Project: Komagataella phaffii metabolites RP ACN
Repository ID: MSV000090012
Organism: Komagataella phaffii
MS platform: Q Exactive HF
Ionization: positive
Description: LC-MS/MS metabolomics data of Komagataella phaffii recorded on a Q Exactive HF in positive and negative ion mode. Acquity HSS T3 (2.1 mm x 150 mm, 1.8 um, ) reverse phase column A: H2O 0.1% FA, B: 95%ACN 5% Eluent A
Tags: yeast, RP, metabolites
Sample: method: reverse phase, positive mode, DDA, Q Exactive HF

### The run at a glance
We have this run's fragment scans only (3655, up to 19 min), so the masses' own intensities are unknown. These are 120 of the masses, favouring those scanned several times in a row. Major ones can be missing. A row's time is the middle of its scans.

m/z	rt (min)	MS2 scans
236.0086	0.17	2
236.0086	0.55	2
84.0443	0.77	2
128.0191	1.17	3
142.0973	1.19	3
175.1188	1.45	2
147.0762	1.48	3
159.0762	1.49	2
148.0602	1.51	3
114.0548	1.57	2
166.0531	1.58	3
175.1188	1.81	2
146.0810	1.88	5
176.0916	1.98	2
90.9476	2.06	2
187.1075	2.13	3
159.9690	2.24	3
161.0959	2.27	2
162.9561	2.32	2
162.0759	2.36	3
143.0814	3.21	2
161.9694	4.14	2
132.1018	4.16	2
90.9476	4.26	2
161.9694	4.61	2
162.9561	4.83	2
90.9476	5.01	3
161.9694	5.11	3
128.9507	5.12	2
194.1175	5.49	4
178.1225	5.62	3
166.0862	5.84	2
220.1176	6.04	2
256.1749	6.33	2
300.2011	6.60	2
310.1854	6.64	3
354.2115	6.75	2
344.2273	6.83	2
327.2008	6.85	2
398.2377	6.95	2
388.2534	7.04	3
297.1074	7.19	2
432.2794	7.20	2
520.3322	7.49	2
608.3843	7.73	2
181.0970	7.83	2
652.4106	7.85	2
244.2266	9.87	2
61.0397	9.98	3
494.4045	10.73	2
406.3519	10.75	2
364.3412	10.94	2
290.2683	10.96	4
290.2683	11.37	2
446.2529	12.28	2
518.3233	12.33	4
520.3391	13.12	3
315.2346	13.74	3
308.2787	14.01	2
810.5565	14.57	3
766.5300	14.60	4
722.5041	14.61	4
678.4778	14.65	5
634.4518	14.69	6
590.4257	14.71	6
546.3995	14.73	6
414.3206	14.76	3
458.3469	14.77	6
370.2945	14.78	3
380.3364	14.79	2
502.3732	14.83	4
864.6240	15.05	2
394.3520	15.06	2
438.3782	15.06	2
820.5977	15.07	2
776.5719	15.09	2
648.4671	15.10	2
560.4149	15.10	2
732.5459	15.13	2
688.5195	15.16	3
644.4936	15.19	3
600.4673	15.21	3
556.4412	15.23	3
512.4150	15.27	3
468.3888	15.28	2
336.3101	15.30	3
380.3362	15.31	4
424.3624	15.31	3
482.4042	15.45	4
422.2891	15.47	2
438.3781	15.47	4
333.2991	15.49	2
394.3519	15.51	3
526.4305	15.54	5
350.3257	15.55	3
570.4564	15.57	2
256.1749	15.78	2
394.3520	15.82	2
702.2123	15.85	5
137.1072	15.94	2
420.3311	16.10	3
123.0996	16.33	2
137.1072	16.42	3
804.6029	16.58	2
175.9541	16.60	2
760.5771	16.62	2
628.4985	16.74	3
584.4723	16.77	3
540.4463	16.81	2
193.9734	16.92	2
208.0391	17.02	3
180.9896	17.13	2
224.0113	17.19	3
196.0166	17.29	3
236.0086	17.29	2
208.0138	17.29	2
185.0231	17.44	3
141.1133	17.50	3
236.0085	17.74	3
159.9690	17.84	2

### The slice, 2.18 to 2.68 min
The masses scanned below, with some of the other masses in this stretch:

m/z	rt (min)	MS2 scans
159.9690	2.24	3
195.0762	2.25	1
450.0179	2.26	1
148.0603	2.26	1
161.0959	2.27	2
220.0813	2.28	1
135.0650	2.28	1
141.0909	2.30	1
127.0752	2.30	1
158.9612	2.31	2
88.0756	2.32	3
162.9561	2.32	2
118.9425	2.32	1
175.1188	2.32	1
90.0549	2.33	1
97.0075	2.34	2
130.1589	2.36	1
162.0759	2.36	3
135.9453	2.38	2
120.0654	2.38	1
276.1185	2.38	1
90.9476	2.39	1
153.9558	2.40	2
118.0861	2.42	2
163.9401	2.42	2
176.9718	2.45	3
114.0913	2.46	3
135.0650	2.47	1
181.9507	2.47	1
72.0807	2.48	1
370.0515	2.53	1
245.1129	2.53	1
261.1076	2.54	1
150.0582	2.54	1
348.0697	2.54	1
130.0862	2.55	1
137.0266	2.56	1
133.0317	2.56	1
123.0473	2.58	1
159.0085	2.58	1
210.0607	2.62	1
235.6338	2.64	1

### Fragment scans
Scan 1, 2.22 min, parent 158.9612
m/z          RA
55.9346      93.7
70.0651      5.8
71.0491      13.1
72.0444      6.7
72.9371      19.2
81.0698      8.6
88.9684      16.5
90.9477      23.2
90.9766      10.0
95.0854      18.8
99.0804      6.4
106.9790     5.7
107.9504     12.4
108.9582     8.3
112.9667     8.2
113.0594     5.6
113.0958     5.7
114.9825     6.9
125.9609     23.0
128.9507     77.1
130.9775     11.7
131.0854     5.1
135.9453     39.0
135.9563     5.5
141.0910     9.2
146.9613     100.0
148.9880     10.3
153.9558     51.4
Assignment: Likely inorganic or metal-containing ion.

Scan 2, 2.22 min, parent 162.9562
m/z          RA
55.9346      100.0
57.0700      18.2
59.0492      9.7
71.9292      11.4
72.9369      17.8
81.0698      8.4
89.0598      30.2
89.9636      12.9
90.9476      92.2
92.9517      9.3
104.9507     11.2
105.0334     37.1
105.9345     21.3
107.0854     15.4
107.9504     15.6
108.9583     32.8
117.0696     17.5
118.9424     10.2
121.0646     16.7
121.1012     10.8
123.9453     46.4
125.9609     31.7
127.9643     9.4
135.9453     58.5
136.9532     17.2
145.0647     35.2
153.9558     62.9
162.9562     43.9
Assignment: Likely inorganic or metal-containing ion.

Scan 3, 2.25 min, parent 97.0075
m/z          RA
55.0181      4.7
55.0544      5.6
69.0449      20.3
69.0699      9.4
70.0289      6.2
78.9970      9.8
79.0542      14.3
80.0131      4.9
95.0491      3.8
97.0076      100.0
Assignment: Losses from the precursor: H2O to 78.9970.

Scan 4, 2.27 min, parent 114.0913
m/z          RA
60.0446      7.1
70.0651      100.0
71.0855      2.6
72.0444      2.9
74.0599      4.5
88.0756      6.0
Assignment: The ion is C6H12NO+.
Annotated peaks:
- 88.0756 C4H10NO+ (C2H2 lost)
- 74.0599 C3H8NO+ (C3H4 lost)
- 70.0651 C4H8N+ (C2H4O lost)
- 60.0446 C2H6NO+ (C4H6 lost)

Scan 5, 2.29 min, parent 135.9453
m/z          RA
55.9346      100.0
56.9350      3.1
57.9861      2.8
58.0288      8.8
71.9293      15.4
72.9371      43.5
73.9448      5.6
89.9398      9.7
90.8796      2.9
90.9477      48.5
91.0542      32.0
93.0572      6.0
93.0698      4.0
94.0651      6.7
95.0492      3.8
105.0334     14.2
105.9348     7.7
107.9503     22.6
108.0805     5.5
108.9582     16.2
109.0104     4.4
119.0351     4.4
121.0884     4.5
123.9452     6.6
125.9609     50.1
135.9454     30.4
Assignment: Likely inorganic or metal-containing ion.

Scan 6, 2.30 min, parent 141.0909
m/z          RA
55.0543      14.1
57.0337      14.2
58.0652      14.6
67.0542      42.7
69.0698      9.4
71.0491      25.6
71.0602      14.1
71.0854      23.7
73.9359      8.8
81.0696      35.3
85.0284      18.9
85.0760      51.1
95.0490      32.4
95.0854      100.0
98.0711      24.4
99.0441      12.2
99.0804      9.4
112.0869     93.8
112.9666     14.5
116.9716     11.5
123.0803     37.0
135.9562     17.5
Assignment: Ion C8H13O2+, likely [M+H]+ of C8H12O2; structure open.
Annotated peaks:
- 123.0803 C8H11O+ (H2O lost)
- 99.0804 C6H11O+ (C2H2O lost)
- 99.0441 C5H7O2+ (C3H6 lost)
- 95.0854 C7H11+ (CH2O2 lost)
- 95.0490 C6H7O+ (C2H6O lost)
- 85.0284 C4H5O2+ (C4H8 lost)
- 81.0696 C6H9+ (C2H4O2 lost)
- 71.0854 C5H11+ (C3H2O2 lost)
- 71.0491 C4H7O+ (C4H6O lost)
- 69.0698 C5H9+ (C3H4O2 lost)
- 67.0542 C5H7+ (C3H6O2 lost)
- 57.0337 C3H5O+ (C5H8O lost)
- 55.0543 C4H7+ (C4H6O2 lost)

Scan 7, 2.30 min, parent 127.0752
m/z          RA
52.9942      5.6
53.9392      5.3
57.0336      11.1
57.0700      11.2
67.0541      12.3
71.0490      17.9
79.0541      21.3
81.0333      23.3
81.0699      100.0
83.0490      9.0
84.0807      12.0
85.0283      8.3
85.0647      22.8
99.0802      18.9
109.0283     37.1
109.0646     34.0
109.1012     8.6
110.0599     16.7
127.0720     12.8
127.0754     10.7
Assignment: Losses from the precursor: H2O to 109.0646, C2H2O to 85.0647, CH2O2 to 81.0699, C2H6O to 81.0333. Small ions: 109.0646 C7H9O+, 99.0802 C6H11O+, 85.0647 C5H9O+, 85.0283 C4H5O2+, 83.0490 C5H7O+, 81.0699 C6H9+, 81.0333 C5H5O+, 79.0541 C6H7+, 71.0490 C4H7O+, 67.0541 C5H7+, 57.0700 C4H9+, 57.0336 C3H5O+.

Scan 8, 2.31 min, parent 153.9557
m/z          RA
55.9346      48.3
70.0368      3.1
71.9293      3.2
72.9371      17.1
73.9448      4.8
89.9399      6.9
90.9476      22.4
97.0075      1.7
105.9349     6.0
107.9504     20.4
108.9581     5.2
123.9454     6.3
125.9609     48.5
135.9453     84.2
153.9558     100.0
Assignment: Probably not a sample metabolite as such: iron adduct ion, FeC2H5NO2Na+.

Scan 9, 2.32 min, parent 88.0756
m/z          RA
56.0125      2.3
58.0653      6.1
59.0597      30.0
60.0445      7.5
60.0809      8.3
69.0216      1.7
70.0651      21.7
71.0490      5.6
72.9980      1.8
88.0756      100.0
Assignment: Ion C4H10NO+, likely [M+H]+ of C4H9NO; structure open.
Annotated peaks:
- 88.0756 precursor
- 71.0490 C4H7O+ (NH3 lost)
- 70.0651 C4H8N+ (H2O lost)
- 60.0809 C3H10N+ (CO lost)
- 60.0445 C2H6NO+ (C2H4 lost)
- 58.0653 C3H8N+ (CH2O lost)
Possible structures for C4H9NO [M+H]+ (probability):
- Butyramide, CCCC(N)=O 0.14
- Isobutyramide, CC(C)C(N)=O 0.06
- Morpholine, C1COCCN1 0.05
- 3-ethylaziridin-2-ol, CCC1NC1O 0.04
- none of these 0.71

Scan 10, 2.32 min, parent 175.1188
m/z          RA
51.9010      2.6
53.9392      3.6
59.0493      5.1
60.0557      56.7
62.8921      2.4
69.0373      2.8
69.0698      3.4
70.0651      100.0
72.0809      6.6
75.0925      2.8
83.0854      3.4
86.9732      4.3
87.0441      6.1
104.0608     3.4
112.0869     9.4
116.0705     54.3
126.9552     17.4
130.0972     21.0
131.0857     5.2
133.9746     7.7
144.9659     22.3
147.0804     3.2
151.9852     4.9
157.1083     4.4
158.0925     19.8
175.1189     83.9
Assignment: Level 3: C6H14N4O2 | [M+H]+ | Arginine or isomer | N=C(N)NCCCC(N)C(=O)O.
Annotated peaks:
- 175.1189 precursor
- 158.0925 C6H12N3O2+ (NH3 lost)
- 157.1083 C6H13N4O+ (H2O lost)
- 130.0972 C5H12N3O+ (CH3NO lost)
- 116.0705 C5H10NO2+ (CH5N3 lost)
- 112.0869 C5H10N3+ (CH5NO2 lost)
- 72.0809 C4H10N+
- 70.0651 C4H8N+

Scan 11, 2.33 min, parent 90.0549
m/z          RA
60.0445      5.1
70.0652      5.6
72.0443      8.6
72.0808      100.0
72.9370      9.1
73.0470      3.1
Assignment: The ion is C3H8NO2+.

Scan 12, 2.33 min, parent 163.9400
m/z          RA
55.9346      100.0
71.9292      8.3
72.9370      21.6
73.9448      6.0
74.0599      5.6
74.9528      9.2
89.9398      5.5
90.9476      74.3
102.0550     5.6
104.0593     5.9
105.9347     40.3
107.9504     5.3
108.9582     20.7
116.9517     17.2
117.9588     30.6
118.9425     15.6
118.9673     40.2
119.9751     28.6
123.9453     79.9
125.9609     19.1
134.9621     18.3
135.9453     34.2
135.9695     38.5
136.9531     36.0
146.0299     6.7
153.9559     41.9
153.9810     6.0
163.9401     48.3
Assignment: Likely inorganic or metal-containing ion.

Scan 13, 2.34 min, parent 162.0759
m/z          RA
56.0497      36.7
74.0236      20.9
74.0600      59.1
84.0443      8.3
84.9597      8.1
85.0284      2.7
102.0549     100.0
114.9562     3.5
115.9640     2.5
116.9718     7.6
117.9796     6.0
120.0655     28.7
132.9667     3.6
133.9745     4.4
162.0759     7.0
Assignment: Ion C6H12NO4+, likely [M+H]+ of C6H11NO4; structure open. Class: Carboxylic acids and derivatives.
Annotated peaks:
- 162.0759 precursor
- 120.0655 C4H10NO3+ (C2H2O lost)
- 102.0549 C4H8NO2+ (C2H4O2 lost)
- 84.0443 C4H6NO+ (C2H6O3 lost)
- 74.0600 C3H8NO+ (C3H4O3 lost)
- 74.0236 C2H4NO2+ (C4H8O2 lost)
- 56.0497 C3H6N+
Possible structures for C6H11NO4 [M+H]+ (probability):
- N-acetyl-threonine, CC(=O)NC(C(=O)O)C(C)O 0.14
- O-acetyl-threonine, CC(=O)OC(C)C(N)C(=O)O 0.05
- none of these 0.81

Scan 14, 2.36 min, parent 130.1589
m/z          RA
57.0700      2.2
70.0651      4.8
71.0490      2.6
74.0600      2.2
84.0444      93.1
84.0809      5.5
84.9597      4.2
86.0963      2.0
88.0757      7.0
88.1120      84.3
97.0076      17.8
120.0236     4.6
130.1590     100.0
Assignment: The ion is C8H20N+.

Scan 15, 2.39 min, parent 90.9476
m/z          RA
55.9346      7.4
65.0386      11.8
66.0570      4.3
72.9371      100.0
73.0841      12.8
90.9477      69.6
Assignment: Losses from the precursor: H2O to 72.9371.

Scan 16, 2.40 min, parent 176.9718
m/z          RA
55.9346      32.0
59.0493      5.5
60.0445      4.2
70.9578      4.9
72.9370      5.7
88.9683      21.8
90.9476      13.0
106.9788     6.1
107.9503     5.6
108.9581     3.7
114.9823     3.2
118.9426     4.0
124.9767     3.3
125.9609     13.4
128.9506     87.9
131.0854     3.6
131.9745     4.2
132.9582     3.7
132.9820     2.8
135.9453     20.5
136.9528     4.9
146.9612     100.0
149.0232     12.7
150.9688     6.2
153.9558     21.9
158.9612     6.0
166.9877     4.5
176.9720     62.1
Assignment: Likely inorganic or metal-containing ion.

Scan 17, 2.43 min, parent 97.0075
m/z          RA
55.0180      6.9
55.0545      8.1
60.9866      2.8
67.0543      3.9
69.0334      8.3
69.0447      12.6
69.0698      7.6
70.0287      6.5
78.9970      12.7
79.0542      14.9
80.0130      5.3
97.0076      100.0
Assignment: Losses from the precursor: H2O to 78.9970, 2 H2O to 60.9866.

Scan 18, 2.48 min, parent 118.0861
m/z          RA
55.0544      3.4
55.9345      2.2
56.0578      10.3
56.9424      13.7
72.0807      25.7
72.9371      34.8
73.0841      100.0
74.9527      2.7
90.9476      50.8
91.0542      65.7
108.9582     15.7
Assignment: Tentative composition C5H12NO2+. Some main peaks are unassigned, so the spectrum may be mixed.

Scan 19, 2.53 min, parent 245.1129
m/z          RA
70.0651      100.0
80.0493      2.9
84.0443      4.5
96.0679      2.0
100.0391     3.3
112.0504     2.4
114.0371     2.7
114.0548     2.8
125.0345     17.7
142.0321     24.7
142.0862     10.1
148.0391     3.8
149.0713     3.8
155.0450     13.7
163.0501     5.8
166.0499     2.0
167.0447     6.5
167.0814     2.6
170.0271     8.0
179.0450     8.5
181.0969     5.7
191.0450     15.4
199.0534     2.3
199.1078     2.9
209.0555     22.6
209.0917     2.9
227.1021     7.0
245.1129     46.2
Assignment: Tentative composition C10H17N2O5+. This spectrum alone may not be enough to confirm it.
Annotated peaks:
- 245.1129 precursor
- 227.1021 C10H15N2O4+ (H2O lost)
- 181.0969 C9H13N2O2+ (CH2O2 + H2O lost)
- 179.0450 C8H7N2O3+
- 167.0447 C7H7N2O3+
- 163.0501 C8H7N2O2+
- 155.0450 C6H7N2O3+ (C4H10O2 lost)
- 142.0862 C7H12NO2+
- 125.0345 C5H5N2O2+
- 84.0443 C4H6NO+
- 70.0651 C4H8N+

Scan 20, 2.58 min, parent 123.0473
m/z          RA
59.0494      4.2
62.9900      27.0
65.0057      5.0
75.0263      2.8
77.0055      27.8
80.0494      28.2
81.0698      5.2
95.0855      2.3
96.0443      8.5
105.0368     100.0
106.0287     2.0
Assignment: Ranked ion formulas (unconfirmed): C4H11O2S+ 0.86. Top candidate: [M+H]+ of C4H10O2S. If C4H11O2S+: peaks explained: 105.0368 C4H9OS+, 77.0055 C2H5OS+, 65.0057 CH5OS+, 62.9900 CH3OS+, 59.0494 C3H7O+. Losses from the precursor: H2O to 105.0368, C2H6O to 77.0055.

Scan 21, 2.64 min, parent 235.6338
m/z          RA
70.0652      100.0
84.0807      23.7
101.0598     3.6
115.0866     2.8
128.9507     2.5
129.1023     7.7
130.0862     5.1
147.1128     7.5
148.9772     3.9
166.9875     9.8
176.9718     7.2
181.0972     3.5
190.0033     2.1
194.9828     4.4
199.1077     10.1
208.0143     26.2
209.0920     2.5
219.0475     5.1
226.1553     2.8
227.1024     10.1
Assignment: Unassigned.

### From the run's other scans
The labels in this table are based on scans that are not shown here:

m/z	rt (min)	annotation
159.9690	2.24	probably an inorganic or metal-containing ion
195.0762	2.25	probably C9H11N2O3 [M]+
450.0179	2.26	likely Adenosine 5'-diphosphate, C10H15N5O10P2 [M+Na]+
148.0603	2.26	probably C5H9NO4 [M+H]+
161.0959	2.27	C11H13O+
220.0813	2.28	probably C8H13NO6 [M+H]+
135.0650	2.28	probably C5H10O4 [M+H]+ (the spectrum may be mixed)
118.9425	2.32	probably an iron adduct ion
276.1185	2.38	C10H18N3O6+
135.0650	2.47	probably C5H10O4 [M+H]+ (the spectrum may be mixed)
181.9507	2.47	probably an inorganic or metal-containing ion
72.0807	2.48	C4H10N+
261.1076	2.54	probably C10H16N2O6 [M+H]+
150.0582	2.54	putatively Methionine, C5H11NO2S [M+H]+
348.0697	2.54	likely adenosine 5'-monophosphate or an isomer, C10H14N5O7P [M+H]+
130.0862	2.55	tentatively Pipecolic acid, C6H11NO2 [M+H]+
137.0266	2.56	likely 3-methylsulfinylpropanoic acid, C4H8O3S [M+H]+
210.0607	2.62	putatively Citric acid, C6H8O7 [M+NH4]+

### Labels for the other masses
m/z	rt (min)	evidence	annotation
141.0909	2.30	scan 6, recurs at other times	probably C8H12O2 [M+H]+ (perhaps background, or a peak's tail)
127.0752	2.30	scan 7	unlabelled
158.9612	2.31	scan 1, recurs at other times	probably an inorganic or metal-containing ion (perhaps background, or a peak's tail)
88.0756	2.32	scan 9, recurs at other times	probably C4H9NO [M+H]+ (perhaps background, or a peak's tail)
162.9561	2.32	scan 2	probably an inorganic or metal-containing ion
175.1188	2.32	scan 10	tentatively Arginine or an isomer, C6H14N4O2 [M+H]+
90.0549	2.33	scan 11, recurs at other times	probably C3H8NO2+ (perhaps background, or a peak's tail)
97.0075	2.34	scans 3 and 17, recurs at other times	unlabelled (perhaps background, or a peak's tail)
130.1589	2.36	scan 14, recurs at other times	probably C8H20N+ (perhaps background, or a peak's tail)
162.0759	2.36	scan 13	probably C6H11NO4 [M+H]+
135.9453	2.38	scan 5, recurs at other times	probably an inorganic or metal-containing ion (perhaps background, or a peak's tail)
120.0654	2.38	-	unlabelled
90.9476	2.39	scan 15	unlabelled
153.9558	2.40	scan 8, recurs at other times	probably an iron adduct ion (perhaps background, or a peak's tail)
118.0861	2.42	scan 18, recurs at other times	tentatively C5H12NO2+ (the spectrum may be mixed) (perhaps background, or a peak's tail)
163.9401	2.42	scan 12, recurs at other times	probably an inorganic or metal-containing ion (perhaps background, or a peak's tail)
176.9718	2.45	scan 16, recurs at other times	probably an inorganic or metal-containing ion (perhaps background, or a peak's tail)
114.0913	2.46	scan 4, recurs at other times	C6H12NO+ (perhaps background, or a peak's tail)
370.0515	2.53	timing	probably [M+Na]+ of the molecule that gives 348.0697 (likely adenosine 5'-monophosphate or an isomer)
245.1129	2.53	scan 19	tentatively C10H17N2O5+
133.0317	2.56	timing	probably [M+H-NH3]+ of the molecule that gives 150.0582 (putatively Methionine)
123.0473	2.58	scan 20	unlabelled
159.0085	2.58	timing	probably [M+Na]+ of the molecule that gives 137.0266 (likely 3-methylsulfinylpropanoic acid)
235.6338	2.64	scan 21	unlabelled

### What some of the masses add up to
- At 2.54 min, 2 masses probably come from one molecule, putatively Methionine (C5H11NO2S): 150.0582 [M+H]+ and 133.0317 [M+H-NH3]+.
- At 2.54 min, 2 masses probably come from one molecule, likely adenosine 5'-monophosphate or an isomer (C10H14N5O7P): 348.0697 [M+H]+ and 370.0515 [M+Na]+.
- At 2.56 min, 2 masses probably come from one molecule, likely 3-methylsulfinylpropanoic acid (C4H8O3S): 137.0266 [M+H]+ and 159.0085 [M+Na]+.